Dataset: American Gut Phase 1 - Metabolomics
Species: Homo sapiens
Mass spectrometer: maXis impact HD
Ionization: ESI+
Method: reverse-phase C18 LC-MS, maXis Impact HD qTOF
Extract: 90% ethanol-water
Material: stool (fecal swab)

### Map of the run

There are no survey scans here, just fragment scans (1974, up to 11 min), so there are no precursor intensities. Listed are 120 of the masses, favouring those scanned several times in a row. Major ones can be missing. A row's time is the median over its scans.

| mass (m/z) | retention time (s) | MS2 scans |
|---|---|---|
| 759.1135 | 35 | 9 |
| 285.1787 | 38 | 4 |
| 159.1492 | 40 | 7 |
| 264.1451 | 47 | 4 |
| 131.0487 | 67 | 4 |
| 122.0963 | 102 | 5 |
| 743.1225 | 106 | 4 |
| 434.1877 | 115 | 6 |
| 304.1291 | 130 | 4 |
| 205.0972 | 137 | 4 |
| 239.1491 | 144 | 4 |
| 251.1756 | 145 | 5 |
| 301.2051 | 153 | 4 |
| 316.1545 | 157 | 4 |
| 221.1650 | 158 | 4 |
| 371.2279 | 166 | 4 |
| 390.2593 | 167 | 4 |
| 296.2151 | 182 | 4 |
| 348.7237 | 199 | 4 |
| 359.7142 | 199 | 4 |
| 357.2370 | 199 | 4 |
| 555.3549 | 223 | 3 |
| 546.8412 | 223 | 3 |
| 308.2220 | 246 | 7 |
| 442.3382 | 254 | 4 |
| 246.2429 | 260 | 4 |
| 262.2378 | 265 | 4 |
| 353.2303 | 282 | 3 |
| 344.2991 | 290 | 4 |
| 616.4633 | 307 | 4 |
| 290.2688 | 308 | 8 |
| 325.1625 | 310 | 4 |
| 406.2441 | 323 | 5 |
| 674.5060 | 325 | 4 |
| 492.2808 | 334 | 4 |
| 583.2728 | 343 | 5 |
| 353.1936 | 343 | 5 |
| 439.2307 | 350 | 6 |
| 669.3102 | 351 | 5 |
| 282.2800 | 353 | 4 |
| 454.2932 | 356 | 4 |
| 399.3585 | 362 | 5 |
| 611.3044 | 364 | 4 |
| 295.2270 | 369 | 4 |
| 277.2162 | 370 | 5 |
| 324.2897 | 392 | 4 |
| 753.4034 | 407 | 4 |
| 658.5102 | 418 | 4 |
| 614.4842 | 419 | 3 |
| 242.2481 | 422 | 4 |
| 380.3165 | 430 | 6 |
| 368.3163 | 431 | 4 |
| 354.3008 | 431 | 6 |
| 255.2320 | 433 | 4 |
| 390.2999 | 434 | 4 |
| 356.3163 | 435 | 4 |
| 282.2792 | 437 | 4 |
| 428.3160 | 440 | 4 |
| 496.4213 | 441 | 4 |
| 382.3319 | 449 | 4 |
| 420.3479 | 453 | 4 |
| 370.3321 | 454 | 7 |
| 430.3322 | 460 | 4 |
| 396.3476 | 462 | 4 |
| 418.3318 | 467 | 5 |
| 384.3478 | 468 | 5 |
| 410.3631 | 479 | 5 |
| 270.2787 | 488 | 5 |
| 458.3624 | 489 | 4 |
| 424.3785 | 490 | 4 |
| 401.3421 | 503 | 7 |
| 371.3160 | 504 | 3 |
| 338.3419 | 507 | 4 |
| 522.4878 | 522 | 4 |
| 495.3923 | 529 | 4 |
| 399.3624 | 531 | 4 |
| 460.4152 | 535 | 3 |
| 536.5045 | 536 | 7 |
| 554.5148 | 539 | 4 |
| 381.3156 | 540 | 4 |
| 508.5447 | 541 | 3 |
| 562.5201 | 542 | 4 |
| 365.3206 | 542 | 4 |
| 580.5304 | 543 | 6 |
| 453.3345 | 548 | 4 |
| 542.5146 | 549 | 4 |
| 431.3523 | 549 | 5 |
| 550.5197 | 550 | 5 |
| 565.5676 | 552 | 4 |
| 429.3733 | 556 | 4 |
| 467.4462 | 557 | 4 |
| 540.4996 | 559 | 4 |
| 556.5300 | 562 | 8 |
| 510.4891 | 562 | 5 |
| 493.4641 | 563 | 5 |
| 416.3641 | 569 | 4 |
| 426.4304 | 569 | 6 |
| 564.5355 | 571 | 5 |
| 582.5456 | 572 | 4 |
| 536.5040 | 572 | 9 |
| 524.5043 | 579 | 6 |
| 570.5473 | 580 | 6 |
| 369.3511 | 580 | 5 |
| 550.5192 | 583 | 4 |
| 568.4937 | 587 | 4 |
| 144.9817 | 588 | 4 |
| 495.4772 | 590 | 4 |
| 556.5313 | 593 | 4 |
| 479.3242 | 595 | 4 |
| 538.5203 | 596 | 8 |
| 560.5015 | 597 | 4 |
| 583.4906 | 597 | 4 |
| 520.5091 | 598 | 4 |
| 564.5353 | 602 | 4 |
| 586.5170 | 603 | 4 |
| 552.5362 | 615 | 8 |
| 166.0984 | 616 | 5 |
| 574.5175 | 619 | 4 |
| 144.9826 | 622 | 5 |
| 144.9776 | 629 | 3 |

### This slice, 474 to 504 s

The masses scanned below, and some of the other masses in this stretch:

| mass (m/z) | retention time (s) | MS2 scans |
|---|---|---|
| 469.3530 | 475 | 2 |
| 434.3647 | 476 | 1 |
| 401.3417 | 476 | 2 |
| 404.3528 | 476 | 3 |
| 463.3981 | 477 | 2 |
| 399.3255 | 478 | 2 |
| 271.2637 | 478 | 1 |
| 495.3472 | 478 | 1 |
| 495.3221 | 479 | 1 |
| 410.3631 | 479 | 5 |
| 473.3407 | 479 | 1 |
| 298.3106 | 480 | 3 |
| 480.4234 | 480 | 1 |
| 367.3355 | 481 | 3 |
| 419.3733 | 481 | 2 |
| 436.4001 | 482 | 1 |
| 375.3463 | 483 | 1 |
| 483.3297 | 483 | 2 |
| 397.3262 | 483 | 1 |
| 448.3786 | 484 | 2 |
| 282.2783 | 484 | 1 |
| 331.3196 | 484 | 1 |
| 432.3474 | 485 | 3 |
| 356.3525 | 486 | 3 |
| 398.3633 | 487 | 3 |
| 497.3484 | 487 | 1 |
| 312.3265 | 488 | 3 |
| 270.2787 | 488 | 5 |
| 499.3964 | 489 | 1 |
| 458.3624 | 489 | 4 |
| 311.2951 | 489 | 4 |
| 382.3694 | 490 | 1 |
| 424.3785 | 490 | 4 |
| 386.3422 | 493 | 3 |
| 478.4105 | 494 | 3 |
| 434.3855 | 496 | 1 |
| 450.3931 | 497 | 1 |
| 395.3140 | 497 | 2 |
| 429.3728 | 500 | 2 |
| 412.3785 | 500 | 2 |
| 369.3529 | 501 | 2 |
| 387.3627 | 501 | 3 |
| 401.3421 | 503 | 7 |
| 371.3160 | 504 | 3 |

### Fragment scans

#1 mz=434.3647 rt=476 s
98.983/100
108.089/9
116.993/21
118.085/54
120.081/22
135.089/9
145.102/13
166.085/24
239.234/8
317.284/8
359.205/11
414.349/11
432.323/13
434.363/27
Low-mass fragments fit 145.102 C11H13+, 118.085 C5H12NO2+.

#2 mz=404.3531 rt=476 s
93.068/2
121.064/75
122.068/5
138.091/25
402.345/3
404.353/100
Ion C26H46NO2+, likely [M+H]+ of C26H45NO2; structure open. Estimated probability 1.00.
Annotated peaks: 404.353: C26H46NO2+ precursor; 138.091: C8H12NO+; 121.064: C8H9O+

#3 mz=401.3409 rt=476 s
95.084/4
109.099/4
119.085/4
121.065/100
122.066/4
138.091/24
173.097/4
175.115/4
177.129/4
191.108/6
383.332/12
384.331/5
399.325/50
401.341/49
Composition C27H45O2+; not identified further. Estimated probability 0.99.
Ranked candidates for C27H44O2 [M+H]+: astrogorgiadiol B, Cc1ccc(O)cc1CCC1C(O)CCC2(C)C(C(C)CCCC(C)C)CCC12, p=0.23; not listed, p=0.77
Annotated peaks: 401.341: C27H45O2+ precursor; 121.065: C8H9O+; 95.084: C7H11+

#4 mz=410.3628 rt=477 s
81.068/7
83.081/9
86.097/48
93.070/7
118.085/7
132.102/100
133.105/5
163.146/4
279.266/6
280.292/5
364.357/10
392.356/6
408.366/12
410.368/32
Ion C25H48NO3+, likely [M+H]+ of C25H47NO3; structure open. Estimated probability 0.98.
Annotated peaks: 364.357: C24H46NO+; 132.102: C6H14NO2+; 93.070: C7H9+; 86.097: C5H12N+

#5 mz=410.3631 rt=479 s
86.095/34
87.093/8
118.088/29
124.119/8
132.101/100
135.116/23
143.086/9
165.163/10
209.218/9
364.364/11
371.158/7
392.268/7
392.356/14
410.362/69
Ion C25H48NO3+, likely [M+H]+ of C25H47NO3; structure open. Estimated probability 0.98. Likely class: Carboxylic acids and derivatives.
Annotated peaks: 410.362: C25H48NO3+ precursor; 165.163: C12H21+; 143.086: C11H11+; 135.116: C10H15+; 132.101: C6H14NO2+

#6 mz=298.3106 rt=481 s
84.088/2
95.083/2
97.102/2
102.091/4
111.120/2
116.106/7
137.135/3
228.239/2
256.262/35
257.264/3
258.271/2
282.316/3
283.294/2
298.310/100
Ion C19H40NO+, likely [M+H]+ of C19H39NO; structure open. Estimated probability 0.98.
Ranked candidates for C19H39NO [M+H]+: Hexadecanoic acid propylamide, CCCCCCCCCCCCCCCC(=O)NCCC, p=0.39; Palmitoylisopropylamide, CCCCCCCCCCCCCCCC(=O)NC(C)C, p=0.03; not listed, p=0.58
Annotated peaks: 256.262: C16H34NO+; 116.106: C6H14NO+; 102.091: C5H12NO+; 97.102: C7H13+

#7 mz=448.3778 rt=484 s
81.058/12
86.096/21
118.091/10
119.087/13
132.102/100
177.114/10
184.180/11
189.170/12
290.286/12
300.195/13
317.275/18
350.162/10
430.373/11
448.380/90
Composition C28H50NO3+; not identified further. Estimated probability 0.96.
Annotated peaks: 448.380: C28H50NO3+ precursor; 132.102: C6H14NO2+; 86.096: C5H12N+

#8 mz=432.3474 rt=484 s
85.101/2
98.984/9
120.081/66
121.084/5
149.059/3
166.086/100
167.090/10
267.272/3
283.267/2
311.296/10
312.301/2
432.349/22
C27H45NO3, [M+H]+, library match (level 2). SMILES CCCCCCCCCCCCCCCCCC(=O)NC(Cc1ccccc1)C(=O)O Chain isomers are possible.
Annotated peaks: 432.349: C27H46NO3+ precursor; 166.086: C9H12NO2+; 149.059: C9H9O2+; 120.081: C8H10N+; 85.101: C6H13+

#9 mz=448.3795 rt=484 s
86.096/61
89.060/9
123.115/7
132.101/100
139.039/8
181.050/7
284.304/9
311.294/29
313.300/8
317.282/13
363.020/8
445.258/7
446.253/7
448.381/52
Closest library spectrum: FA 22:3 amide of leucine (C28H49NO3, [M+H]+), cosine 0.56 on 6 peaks; too weak to name it. Ranked ion formulas (unconfirmed): C28H50NO3+, score 0.68. The first would be C28H49NO3 as [M+H]+. If C28H50NO3+: fragments: 311.294 C20H39O2+, 139.039 C7H7O3+, 132.101 C6H14NO2+, 86.096 C5H12N+.

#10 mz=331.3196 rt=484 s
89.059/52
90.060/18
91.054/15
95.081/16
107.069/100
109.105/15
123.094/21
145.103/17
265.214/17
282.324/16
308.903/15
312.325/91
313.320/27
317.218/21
Ion formula probably C20H43O3+. This scan alone may not settle the call.

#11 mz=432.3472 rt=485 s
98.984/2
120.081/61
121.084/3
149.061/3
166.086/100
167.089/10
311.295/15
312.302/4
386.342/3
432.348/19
C27H45NO3, [M+H]+, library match (level 2). SMILES CCCCCCCCCCCCCCCCCC(=O)NC(Cc1ccccc1)C(=O)O Branching and double-bond position are not determined by this spectrum.
Annotated peaks: 432.348: C27H46NO3+ precursor; 166.086: C9H12NO2+; 120.081: C8H10N+

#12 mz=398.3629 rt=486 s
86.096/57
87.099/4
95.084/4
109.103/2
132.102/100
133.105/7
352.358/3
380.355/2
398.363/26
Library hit: CCCCCCCCCCCCCCCCCC(=O)NC(CC(C)C)C(=O)O; C24H47NO3; [M+H]+. Branching and double-bond position are not determined by this spectrum.
Annotated peaks: 398.363: C24H48NO3+ precursor; 132.102: C6H14NO2+; 86.096: C5H12N+

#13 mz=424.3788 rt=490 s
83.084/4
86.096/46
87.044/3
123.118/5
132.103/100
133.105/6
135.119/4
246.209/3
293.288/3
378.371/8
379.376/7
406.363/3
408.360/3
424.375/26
Composition C26H50NO3+; not identified further. This scan alone may not settle the call.

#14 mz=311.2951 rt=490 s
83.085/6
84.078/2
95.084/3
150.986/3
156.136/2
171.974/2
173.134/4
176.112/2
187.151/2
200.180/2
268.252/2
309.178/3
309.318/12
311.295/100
Ion formula probably C20H39O2+. This scan alone may not settle the call.

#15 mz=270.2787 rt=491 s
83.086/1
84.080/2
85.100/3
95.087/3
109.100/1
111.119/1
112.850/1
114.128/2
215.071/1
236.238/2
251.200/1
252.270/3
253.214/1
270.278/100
Ion formula probably C17H36NO+.

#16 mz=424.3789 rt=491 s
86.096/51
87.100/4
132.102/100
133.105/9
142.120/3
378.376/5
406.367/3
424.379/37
Tentatively the lipid FA 20:1 amide of leucine (C26H49NO3, [M+H]+). Estimated probability 0.68.
Annotated peaks: 424.379: C26H50NO3+ precursor; 132.102: C6H14NO2+; 86.096: C5H12N+

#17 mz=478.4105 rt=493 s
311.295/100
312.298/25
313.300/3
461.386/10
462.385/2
Composition C26H56NO6+; not identified further. Much of the strong signal is not assigned to this ion.

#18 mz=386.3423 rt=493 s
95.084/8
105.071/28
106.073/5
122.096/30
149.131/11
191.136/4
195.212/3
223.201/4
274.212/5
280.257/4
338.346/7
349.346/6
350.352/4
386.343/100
Composition C26H44NO+; not identified further.

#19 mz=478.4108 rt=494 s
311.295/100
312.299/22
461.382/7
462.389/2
Composition C26H56NO6+; not identified further. Much of the strong signal is not assigned to this ion.

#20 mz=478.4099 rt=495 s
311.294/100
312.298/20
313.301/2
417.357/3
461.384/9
Composition C26H56NO6+; not identified further. Much of the strong signal is not assigned to this ion.

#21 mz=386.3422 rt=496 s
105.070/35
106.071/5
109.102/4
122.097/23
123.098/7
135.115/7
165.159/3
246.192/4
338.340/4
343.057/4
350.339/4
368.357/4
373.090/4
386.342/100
Composition C26H44NO+; not identified further.

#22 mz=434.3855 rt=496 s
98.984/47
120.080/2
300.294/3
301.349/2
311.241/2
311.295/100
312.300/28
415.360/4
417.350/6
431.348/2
Composition C24H52NO5+; not identified further. Much of the strong signal is not assigned to this ion.

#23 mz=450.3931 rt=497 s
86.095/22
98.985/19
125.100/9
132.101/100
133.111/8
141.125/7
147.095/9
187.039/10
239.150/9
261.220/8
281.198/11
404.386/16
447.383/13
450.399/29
Ion formula probably C28H52NO3+.

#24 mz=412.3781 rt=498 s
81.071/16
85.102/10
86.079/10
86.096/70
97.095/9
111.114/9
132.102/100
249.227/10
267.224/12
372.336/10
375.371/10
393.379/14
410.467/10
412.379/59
Ion C25H50NO3+, likely [M+H]+ of C25H49NO3; structure open. Estimated probability 0.97. Likely class: Carboxylic acids and derivatives.
Annotated peaks: 412.379: C25H50NO3+ precursor; 132.102: C6H14NO2+; 86.096: C5H12N+

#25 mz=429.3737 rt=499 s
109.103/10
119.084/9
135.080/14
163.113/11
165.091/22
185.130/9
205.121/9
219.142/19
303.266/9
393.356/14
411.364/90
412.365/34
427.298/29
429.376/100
Precursor loses H2O to 411.364. Low-mass fragments fit 165.091 C10H13O2+, 135.080 C9H11O+.

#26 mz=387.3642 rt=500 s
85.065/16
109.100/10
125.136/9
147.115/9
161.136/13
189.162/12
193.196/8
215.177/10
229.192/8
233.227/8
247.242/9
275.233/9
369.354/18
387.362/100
Composition C27H47O+; not identified further. This scan alone may not settle the call.

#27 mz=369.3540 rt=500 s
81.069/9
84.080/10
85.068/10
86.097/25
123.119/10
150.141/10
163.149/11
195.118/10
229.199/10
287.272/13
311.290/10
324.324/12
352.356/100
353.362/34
Low-mass fragments fit 163.149 C12H19+, 84.080 C5H10N+.

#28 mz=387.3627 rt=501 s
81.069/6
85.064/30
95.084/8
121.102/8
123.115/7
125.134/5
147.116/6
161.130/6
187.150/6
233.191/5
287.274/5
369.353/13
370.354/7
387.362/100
Ion formula probably C27H47O+.

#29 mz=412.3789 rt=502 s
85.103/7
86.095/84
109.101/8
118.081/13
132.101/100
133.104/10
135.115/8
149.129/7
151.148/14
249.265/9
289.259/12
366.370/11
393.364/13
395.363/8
Ion C25H50NO3+, likely [M+H]+ of C25H49NO3; structure open. Estimated probability 0.92.
Annotated peaks: 151.148: C11H19+; 132.101: C6H14NO2+; 109.101: C8H13+; 86.095: C5H12N+

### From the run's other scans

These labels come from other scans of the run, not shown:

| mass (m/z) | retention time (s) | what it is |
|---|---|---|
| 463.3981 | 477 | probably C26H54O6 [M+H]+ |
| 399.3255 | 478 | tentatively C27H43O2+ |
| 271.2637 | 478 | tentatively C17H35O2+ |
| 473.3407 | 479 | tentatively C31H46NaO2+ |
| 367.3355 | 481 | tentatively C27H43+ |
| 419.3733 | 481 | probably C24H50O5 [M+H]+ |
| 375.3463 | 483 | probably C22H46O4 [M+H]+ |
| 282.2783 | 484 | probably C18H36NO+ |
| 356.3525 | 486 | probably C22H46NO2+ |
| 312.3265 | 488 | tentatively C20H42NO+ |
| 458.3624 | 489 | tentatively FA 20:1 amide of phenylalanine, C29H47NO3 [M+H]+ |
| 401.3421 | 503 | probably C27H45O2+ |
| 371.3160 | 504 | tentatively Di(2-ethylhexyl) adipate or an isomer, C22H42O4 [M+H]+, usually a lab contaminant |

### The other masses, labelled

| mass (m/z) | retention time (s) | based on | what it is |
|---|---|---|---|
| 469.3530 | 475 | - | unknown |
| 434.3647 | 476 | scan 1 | unknown |
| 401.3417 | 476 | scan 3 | C27H45O2+ |
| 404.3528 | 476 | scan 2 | probably C26H45NO2 [M+H]+ |
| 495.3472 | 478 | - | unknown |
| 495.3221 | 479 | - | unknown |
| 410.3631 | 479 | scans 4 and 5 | probably C25H47NO3 [M+H]+ |
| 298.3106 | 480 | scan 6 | probably C19H39NO [M+H]+ |
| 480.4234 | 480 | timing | probably [M+NH4]+ of the molecule that gives 463.3981 (C26H54O6) |
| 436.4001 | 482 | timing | probably [M+NH4]+ of the molecule that gives 419.3733 (C24H50O5) |
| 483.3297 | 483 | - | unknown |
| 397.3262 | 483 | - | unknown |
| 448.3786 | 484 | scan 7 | C28H50NO3+ |
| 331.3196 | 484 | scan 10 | tentatively C20H43O3+ |
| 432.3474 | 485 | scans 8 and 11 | putatively CCCCCCCCCCCCCCCCCC(=O)NC(Cc1ccccc1)C(=O)O or an isomer, C27H45NO3 [M+H]+ |
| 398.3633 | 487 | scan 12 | putatively CCCCCCCCCCCCCCCCCC(=O)NC(CC(C)C)C(=O)O or an isomer, C24H47NO3 [M+H]+ |
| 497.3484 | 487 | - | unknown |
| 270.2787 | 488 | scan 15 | tentatively C17H36NO+ |
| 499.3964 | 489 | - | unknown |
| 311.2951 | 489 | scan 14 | tentatively C20H39O2+ |
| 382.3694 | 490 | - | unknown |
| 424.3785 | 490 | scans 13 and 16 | tentatively FA 20:1 amide of leucine, C26H49NO3 [M+H]+ |
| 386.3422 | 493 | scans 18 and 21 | probably C26H44NO+ |
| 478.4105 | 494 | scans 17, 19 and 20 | probably C26H56NO6+ (the spectrum may be mixed) |
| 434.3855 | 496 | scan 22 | probably C24H52NO5+ (the spectrum may be mixed) |
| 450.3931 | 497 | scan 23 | tentatively C28H52NO3+ |
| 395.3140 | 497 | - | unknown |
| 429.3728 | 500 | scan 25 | unknown |
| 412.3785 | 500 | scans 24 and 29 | probably C25H49NO3 [M+H]+ |
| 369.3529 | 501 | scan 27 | unknown |
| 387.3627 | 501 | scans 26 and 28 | probably C27H47O+ |

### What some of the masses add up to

- At 477 s, 2 masses probably come from one molecule, C26H54O6: 463.3981 [M+H]+ and 480.4234 [M+NH4]+.
- At 481 s, 2 masses probably come from one molecule, C24H50O5: 419.3733 [M+H]+ and 436.4001 [M+NH4]+.